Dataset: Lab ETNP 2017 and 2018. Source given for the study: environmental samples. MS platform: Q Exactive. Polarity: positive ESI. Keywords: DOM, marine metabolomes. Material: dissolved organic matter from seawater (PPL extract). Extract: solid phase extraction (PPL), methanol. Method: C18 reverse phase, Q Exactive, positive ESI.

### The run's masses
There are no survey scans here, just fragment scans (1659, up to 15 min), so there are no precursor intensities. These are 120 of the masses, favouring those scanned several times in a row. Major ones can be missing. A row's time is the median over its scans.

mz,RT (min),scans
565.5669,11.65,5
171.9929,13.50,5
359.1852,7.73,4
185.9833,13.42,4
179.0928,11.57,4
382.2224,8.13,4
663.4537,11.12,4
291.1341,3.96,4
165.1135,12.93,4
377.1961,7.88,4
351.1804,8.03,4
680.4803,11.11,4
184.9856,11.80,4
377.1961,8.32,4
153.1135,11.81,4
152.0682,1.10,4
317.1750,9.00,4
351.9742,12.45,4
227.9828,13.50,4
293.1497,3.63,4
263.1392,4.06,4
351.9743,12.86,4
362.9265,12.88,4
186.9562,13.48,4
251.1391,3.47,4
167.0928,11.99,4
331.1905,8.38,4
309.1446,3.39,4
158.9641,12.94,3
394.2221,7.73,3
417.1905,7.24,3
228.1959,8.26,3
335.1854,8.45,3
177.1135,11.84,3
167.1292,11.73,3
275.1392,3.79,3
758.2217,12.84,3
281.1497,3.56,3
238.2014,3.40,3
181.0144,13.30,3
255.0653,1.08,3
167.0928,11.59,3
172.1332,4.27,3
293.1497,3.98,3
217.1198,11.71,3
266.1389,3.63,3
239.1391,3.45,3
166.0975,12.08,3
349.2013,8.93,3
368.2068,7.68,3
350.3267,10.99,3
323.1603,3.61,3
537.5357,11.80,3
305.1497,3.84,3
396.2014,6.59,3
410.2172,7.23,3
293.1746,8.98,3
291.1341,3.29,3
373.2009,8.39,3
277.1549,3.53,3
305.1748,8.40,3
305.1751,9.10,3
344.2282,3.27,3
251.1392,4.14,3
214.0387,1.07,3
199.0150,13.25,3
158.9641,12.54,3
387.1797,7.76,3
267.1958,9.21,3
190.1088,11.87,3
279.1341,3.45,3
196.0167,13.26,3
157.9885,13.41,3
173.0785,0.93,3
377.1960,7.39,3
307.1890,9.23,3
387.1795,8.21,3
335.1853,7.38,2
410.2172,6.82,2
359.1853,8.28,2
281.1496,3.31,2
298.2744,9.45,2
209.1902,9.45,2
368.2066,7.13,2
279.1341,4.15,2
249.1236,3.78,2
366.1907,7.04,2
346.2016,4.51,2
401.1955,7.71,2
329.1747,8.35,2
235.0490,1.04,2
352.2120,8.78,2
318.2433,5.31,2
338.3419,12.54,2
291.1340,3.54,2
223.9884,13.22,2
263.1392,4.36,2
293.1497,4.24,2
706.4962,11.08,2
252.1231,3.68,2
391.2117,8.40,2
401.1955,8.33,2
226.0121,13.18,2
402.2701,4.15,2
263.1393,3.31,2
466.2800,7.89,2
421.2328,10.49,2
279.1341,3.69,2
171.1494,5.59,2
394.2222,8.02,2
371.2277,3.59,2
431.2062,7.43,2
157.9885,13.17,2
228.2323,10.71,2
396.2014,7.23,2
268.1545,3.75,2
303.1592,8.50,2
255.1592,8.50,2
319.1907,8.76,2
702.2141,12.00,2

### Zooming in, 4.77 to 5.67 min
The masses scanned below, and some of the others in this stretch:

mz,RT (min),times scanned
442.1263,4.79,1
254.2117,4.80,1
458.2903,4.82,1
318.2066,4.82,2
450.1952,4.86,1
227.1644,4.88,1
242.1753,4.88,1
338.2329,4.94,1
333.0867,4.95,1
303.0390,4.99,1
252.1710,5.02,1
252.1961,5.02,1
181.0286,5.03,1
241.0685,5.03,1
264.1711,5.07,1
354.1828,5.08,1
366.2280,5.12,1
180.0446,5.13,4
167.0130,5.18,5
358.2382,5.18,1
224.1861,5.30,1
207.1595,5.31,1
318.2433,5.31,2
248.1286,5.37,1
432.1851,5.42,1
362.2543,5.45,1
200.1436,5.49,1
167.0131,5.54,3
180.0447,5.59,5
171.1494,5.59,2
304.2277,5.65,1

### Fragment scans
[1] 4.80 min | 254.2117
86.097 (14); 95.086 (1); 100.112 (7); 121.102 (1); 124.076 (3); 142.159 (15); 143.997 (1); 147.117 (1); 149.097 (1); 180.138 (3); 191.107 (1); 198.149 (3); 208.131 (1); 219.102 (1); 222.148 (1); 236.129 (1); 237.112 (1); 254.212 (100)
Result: Composition C15H28NO2+; not identified further.
Peaks:
  86.097: C5H12N+
  95.086: C7H11+
  100.112: C6H14N+
  121.102: C9H13+
  124.076: C7H10NO+
  142.159: C9H20N+
  180.138: C11H18NO+ loss of C4H10O
  198.149: C11H20NO2+ loss of C4H8
  254.212: C15H28NO2+ (precursor)

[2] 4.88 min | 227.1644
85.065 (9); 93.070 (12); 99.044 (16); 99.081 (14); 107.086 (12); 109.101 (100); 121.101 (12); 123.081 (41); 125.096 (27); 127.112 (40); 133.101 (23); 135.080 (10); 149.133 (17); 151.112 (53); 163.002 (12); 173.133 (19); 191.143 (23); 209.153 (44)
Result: Level 3: related to the [M+H]+ ion of 7-methylidene-10-oxo-4-propan-2-ylundec-5-enoic acid, C=C(C=CC(CCC(=O)O)C(C)C)CCC(C)=O, with -C2H2 (-26.0157 Da). So [M+H]+ of C13H22O3. The link is tentative.
Peaks:
  85.065: C5H9O+
  93.070: C7H9+
  99.044: C5H7O2+
  107.086: C8H11+
  109.101: C8H13+
  121.101: C9H13+
  123.081: C8H11O+
  127.112: C8H15O+
  133.101: C10H13+
  149.133: C11H17+ loss of C2H6O3
  151.112: C10H15O+ loss of C3H8O2
  173.133: C13H17+ loss of 3 H2O
  191.143: C13H19O+ loss of 2 H2O
  209.153: C13H21O2+ loss of H2O

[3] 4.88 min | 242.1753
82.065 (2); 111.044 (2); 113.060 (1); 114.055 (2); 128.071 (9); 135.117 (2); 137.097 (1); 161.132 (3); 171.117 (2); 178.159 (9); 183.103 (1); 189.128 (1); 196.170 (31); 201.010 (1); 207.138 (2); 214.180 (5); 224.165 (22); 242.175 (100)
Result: Ion C13H24NO3+, likely [M+H]+ of C13H23NO3; structure open.
Peaks:
  82.065: C5H8N+
  111.044: C6H7O2+
  113.060: C6H9O2+
  114.055: C5H8NO2+
  128.071: C6H10NO2+
  135.117: C10H15+
  137.097: C9H13O+
  161.132: C12H17+
  171.117: C13H15+
  178.159: C12H20N+ loss of CH2O2 + H2O
  189.128: C13H17O+ loss of 2 H2O + NH3
  196.170: C12H22NO+ loss of CH2O2
  207.138: C13H19O2+ loss of H2O + NH3
  214.180: C12H24NO2+ loss of CO
  224.165: C13H22NO2+ loss of H2O
  242.175: C13H24NO3+ (precursor)

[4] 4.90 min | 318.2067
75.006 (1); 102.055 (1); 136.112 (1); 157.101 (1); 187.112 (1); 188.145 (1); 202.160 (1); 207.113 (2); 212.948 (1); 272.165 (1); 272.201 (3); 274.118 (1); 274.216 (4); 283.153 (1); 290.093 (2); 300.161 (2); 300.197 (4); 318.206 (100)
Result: Composition C19H28NO3+; not identified further.
Peaks:
  102.055: C4H8NO2+
  136.112: C9H14N+
  157.101: C12H13+
  187.112: C13H15O+
  202.160: C14H20N+
  272.165: C17H22NO2+ loss of C2H6O
  272.201: C18H26NO+ loss of CH2O2
  274.216: C18H28NO+ loss of CO2
  300.197: C19H26NO2+ loss of H2O
  318.206: C19H28NO3+ (precursor)

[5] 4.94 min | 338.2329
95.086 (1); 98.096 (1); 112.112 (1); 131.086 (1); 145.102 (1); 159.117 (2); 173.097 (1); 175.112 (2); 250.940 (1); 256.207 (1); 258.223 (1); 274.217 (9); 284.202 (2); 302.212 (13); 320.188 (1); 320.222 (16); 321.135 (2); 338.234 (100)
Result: Ion C19H32NO4+, likely [M+H]+ of C19H31NO4; structure open.
Peaks:
  95.086: C7H11+
  98.096: C6H12N+
  112.112: C7H14N+
  131.086: C10H11+
  145.102: C11H13+
  159.117: C12H15+
  173.097: C12H13O+
  175.112: C12H15O+
  256.207: C18H26N+
  274.217: C18H28NO+ loss of CH2O2 + H2O
  284.202: C19H26NO+ loss of 3 H2O
  302.212: C19H28NO2+ loss of 2 H2O
  320.222: C19H30NO3+ loss of H2O
  338.234: C19H32NO4+ (precursor)

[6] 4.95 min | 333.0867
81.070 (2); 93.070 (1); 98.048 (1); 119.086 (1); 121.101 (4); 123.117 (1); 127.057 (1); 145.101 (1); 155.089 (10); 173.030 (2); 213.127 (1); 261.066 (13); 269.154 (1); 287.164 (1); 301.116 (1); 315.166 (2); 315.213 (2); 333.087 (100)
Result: By mass alone: 145.101 C11H13+, 123.117 C9H15+, 121.101 C9H13+, 119.086 C9H11+, 93.070 C7H9+, 81.070 C6H9+. Ranked ion formulas (unconfirmed): C11H17N4O6S+, score 0.21. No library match.

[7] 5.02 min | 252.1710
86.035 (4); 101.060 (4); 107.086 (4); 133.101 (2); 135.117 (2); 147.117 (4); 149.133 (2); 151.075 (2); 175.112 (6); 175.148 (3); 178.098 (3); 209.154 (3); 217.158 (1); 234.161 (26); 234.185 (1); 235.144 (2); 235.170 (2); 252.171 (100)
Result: Ion C13H22N3O2+, likely [M+H]+ of C13H21N3O2; structure open.
Peaks:
  101.060: C5H9O2+
  107.086: C8H11+
  133.101: C10H13+
  135.117: C10H15+
  147.117: C11H15+
  149.133: C11H17+
  151.075: C9H11O2+
  175.112: C12H15O+ loss of CH7N3O
  178.098: C9H12N3O+ loss of C4H10O
  234.161: C13H20N3O+ loss of H2O
  235.144: C13H19N2O2+ loss of NH3
  252.171: C13H22N3O2+ (precursor)

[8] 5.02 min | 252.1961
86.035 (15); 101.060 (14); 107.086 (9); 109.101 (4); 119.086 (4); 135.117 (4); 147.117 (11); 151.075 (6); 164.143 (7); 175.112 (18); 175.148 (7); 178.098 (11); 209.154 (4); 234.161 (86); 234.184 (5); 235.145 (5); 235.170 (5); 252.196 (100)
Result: Composition C15H26NO2+; not identified further.

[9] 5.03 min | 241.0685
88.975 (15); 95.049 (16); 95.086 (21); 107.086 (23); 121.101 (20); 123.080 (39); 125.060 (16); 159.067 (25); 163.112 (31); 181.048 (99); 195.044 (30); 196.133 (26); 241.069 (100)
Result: [M+Na]+ of C9H14O6; a weak lead is triacetin, CC(=O)OCC(COC(C)=O)OC(C)=O or something close to it.
Ranked candidates for C9H14O6 [M+Na]+:
  triacetin, CC(=O)OCC(COC(C)=O)OC(C)=O (0.43)
  3-acetyloxy-2-(acetyloxymethyl)-2-methylpropanoic acid, CC(=O)OCC(C)(COC(C)=O)C(=O)O (0.04)
  Trimethyl 1,2,3-propanetricarboxylate, COC(=O)CC(CC(=O)OC)C(=O)OC (0.03)
  not listed (0.50)
Peaks:
  95.049: C6H7O+
  95.086: C7H11+
  123.080: C8H11O+
  125.060: C7H9O2+
  181.048: C7H10NaO4+ loss of C2H4O2
  241.069: C9H14NaO6+ (precursor)

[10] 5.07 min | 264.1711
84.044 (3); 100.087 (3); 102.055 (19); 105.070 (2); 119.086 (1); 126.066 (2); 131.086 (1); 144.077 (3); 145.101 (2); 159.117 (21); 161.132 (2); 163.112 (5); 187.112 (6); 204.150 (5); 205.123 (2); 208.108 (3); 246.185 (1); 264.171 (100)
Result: Composition C14H22N3O2+; not identified further. This ion alone may not settle the call.
Peaks:
  84.044: C4H6NO+
  100.087: C4H10N3+
  102.055: C4H8NO2+
  105.070: C8H9+
  119.086: C9H11+
  126.066: C5H8N3O+
  131.086: C10H11+
  144.077: C5H10N3O2+
  145.101: C11H13+
  159.117: C12H15+
  161.132: C12H17+
  163.112: C11H15O+
  187.112: C13H15O+ loss of CH7N3O
  204.150: C12H18N3+ loss of C2H4O2
  205.123: C13H17O2+ loss of CH5N3
  208.108: C10H14N3O2+ loss of C4H8
  264.171: C14H22N3O2+ (precursor)

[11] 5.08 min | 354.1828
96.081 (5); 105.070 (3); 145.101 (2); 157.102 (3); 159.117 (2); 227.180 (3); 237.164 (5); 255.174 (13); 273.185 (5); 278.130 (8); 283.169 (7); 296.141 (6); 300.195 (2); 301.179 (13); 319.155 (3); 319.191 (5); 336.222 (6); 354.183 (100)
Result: Ion formula probably C19H29ClNO3+.
Peaks:
  96.081: C6H10N+
  105.070: C8H9+
  145.101: C11H13+
  157.102: C12H13+
  159.117: C12H15+
  227.180: C17H23+
  237.164: C18H21+
  255.174: C18H23O+
  273.185: C18H25O2+ loss of CH4ClNO
  278.130: C16H21ClNO+ loss of C3H8O2
  296.141: C16H23ClNO2+ loss of C3H6O
  300.195: C19H26NO2+
  354.183: C19H29ClNO3+ (precursor)

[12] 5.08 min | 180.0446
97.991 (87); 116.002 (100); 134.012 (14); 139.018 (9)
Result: Probably not a sample metabolite as such: calcium adduct ion, CaC6H10N3O+.

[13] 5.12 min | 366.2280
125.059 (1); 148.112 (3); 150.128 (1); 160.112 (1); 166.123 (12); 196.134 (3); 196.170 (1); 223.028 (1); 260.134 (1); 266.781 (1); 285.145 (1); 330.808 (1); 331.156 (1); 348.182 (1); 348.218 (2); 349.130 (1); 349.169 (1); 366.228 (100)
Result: Ion formula probably C20H32NO5+.
Peaks:
  125.059: C7H9O2+
  148.112: C10H14N+
  150.128: C10H16N+
  160.112: C11H14N+
  166.123: C10H16NO+
  196.134: C11H18NO2+
  196.170: C12H22NO+
  348.218: C20H30NO4+ loss of H2O
  366.228: C20H32NO5+ (precursor)

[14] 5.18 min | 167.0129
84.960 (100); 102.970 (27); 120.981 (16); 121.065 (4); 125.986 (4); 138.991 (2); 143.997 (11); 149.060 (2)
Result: Reads as inorganic or metal-containing ion.

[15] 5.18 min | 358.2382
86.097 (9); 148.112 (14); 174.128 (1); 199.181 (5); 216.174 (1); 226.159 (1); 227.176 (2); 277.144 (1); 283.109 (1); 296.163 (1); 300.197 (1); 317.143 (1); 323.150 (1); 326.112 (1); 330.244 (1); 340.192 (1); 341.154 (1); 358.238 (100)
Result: Ion formula probably C22H32NO3+. This scan alone may not settle the call.
Ranked candidates for C22H31NO3 [M+H]+:
  C=CCCOCC(C)C1(CC=C)OC(c2ccccc2)C(C)N(C)C1=O (0.10)
  Songorine, C=C1C2CC3(C1O)C1CC4C5(C)CCC(O)C4(C1N(CC)C5)C3CC2=O (0.05)
  not listed (0.85)
Peaks:
  86.097: C5H12N+
  148.112: C10H14N+
  174.128: C12H16N+
  216.174: C15H22N+
  226.159: C16H20N+
  300.197: C19H26NO2+ loss of C3H6O
  330.244: C21H32NO2+ loss of CO
  358.238: C22H32NO3+ (precursor)

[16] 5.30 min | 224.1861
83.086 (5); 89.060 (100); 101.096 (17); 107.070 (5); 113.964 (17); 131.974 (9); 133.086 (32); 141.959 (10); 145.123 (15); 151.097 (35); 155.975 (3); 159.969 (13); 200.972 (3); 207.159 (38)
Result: Triethylene glycol monobutyl ether, CCCCOCCOCCOCCO; C10H22O4, [M+NH4]+. No standard was run. Class: Organooxygen compounds.
Ranked candidates for C10H22O4 [M+NH4]+:
  Triethylene glycol monobutyl ether, CCCCOCCOCCOCCO (0.99)
  not listed (0.01)
Peaks:
  83.086: C6H11+
  89.060: C4H9O2+ from *CCOCCO
  101.096: C6H13O+ from *CCOCCCC
  107.070: C4H11O3+ from *OCCOCCO
  145.123: C8H17O2+ from *CCOCCOCCCC
  151.097: C6H15O4+ from *OCCOCCOCCO
  207.159: C10H23O4+ loss of NH3

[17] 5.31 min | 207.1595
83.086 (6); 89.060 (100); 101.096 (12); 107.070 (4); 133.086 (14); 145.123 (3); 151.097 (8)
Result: Comes out with scan 16, and together they fit one molecule, C10H22O4, as [M+NH4]+ there and [M+H]+ here. Triethylene glycol monobutyl ether, CCCCOCCOCCOCCO; C10H22O4, [M+H]+. No standard was run. Class: Organooxygen compounds.
Ranked candidates for C10H22O4 [M+H]+:
  Triethylene glycol monobutyl ether, CCCCOCCOCCOCCO (0.98)
  not listed (0.02)
Peaks:
  83.086: C6H11+
  89.060: C4H9O2+ from *CCOCCO
  101.096: C6H13O+ from *CCOCCCC
  107.070: C4H11O3+ from *OCCOCCO
  133.086: C6H13O3+ from *CCOCCOCCO
  151.097: C6H15O4+ from *OCCOCCOCCO

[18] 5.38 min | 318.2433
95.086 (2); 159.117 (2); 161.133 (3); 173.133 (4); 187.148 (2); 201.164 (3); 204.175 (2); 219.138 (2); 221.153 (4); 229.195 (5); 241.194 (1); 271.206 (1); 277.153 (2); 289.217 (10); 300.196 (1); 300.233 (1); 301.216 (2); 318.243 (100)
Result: Ion C20H32NO2+, likely [M+H]+ of C20H31NO2; structure open.
Peaks:
  95.086: C7H11+
  159.117: C12H15+
  161.133: C12H17+
  173.133: C13H17+
  187.148: C14H19+
  201.164: C15H21+
  204.175: C14H22N+
  219.138: C14H19O2+ loss of C6H13N
  221.153: C14H21O2+ loss of C6H11N
  229.195: C17H25+ loss of C3H7NO2
  241.194: C18H25+ loss of C2H7NO2
  271.206: C19H27O+ loss of CH5NO
  289.217: C19H29O2+ loss of CH3N
  300.233: C20H30NO+ loss of H2O
  301.216: C20H29O2+ loss of NH3
  318.243: C20H32NO2+ (precursor)

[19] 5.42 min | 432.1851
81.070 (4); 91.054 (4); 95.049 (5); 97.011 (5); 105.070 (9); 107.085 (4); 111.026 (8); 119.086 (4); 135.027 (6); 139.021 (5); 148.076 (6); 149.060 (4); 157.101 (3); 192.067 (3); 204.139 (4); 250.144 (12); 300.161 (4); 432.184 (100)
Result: Ion formula probably C19H30NO10+. This scan alone may not settle the call.
Peaks:
  81.070: C6H9+
  91.054: C7H7+
  95.049: C6H7O+
  105.070: C8H9+
  107.085: C8H11+
  119.086: C9H11+
  149.060: C9H9O2+
  157.101: C12H13+
  192.067: C10H10NO3+
  204.139: C13H18NO+
  250.144: C14H20NO3+
  432.184: C19H30NO10+ (precursor)

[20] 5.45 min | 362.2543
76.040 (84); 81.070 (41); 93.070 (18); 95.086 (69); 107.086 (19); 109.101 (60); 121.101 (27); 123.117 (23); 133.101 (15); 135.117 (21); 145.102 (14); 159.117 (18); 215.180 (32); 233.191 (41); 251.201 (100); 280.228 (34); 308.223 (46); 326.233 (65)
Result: Ion C18H36NO6+, likely [M+H]+ of C18H35NO6; structure open.
Ranked candidates for C18H35NO6 [M+H]+:
  O=C(O)CNC(=O)CCCCCCCC(O)C(O)CCCCCCO (in silico) (0.16)
  not listed (0.84)
Peaks:
  76.040: C2H6NO2+
  81.070: C6H9+
  93.070: C7H9+
  95.086: C7H11+
  107.086: C8H11+
  109.101: C8H13+
  121.101: C9H13+
  123.117: C9H15+
  133.101: C10H13+
  135.117: C10H15+
  145.102: C11H13+
  159.117: C12H15+
  215.180: C16H23+
  233.191: C16H25O+
  251.201: C16H27O2+
  280.228: C17H30NO2+
  308.223: C18H30NO3+ loss of 3 H2O
  326.233: C18H32NO4+ loss of 2 H2O

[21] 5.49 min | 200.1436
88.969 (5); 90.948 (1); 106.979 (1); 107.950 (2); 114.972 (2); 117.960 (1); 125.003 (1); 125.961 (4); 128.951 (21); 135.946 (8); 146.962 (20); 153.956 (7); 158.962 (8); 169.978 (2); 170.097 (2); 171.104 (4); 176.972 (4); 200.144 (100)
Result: Reads as inorganic or metal-containing ion.

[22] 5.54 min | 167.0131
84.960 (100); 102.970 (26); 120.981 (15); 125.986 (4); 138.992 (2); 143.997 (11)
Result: Reads as inorganic or metal-containing ion.

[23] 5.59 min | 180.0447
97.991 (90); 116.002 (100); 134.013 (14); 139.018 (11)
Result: Probably not a sample metabolite as such: calcium adduct ion, CaC6H10N3O+.

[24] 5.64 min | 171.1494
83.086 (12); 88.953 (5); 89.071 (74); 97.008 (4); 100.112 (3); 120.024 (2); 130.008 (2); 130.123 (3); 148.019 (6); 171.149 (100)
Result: Ion C9H19N2O+, likely [M+H]+ of C9H18N2O; structure open.
Ranked candidates for C9H18N2O [M+H]+:
  2-amino-N-cyclohexylpropanamide, CC(N)C(=O)NC1CCCCC1 (0.08)
  2-(methylamino)-N-(1-methylcyclopentyl)acetamide, CNCC(=O)NC1(C)CCCC1 (0.04)
  1-Cyclohexyl-3-ethylurea, CCNC(=O)NC1CCCCC1 (0.04)
  not listed (0.84)
Peaks:
  83.086: C6H11+ loss of C3H8N2O
  89.071: C3H9N2O+ loss of C6H10
  100.112: C6H14N+ loss of C3H5NO
  171.149: C9H19N2O+ (precursor)

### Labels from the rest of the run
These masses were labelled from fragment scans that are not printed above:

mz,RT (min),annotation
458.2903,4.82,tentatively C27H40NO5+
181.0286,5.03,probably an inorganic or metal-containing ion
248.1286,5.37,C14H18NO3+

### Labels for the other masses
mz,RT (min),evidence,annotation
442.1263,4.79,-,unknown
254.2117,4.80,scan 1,C15H28NO2+
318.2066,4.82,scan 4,C19H28NO3+
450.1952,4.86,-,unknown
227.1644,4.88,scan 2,probably C13H22O3 [M+H]+
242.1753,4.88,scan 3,probably C13H23NO3 [M+H]+
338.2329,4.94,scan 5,probably C19H31NO4 [M+H]+
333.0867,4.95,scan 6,unknown
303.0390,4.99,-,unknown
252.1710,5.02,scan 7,probably C13H21N3O2 [M+H]+
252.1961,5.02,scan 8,probably C15H26NO2+
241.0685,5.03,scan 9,"tentatively triacetin or an isomer, C9H14O6 [M+Na]+"
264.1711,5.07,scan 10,probably C14H22N3O2+
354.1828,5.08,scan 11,tentatively C19H29ClNO3+
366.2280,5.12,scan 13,tentatively C20H32NO5+
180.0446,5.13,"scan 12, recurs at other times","probably a calcium adduct ion (perhaps background, or a peak's tail)"
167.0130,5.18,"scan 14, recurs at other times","probably an inorganic or metal-containing ion (perhaps background, or a peak's tail)"
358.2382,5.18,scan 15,tentatively C22H32NO3+
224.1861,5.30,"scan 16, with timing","probably [M+NH4]+ of the molecule that gives 207.1595 (Triethylene glycol monobutyl ether), usually a lab contaminant"
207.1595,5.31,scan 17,"Triethylene glycol monobutyl ether, C10H22O4 [M+H]+, usually a lab contaminant"
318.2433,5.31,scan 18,probably C20H31NO2 [M+H]+
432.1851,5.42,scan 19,tentatively C19H30NO10+
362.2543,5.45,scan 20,probably C18H35NO6 [M+H]+
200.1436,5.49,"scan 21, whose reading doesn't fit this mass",unknown
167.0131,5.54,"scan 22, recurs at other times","probably an inorganic or metal-containing ion (perhaps background, or a peak's tail)"
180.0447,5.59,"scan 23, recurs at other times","probably a calcium adduct ion (perhaps background, or a peak's tail)"
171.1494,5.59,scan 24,probably C9H18N2O [M+H]+
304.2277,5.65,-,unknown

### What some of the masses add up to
- At 5.31 min, 2 masses probably come from one molecule, Triethylene glycol monobutyl ether (C10H22O4), usually a lab contaminant: 207.1595 [M+H]+ and 224.1861 [M+NH4]+.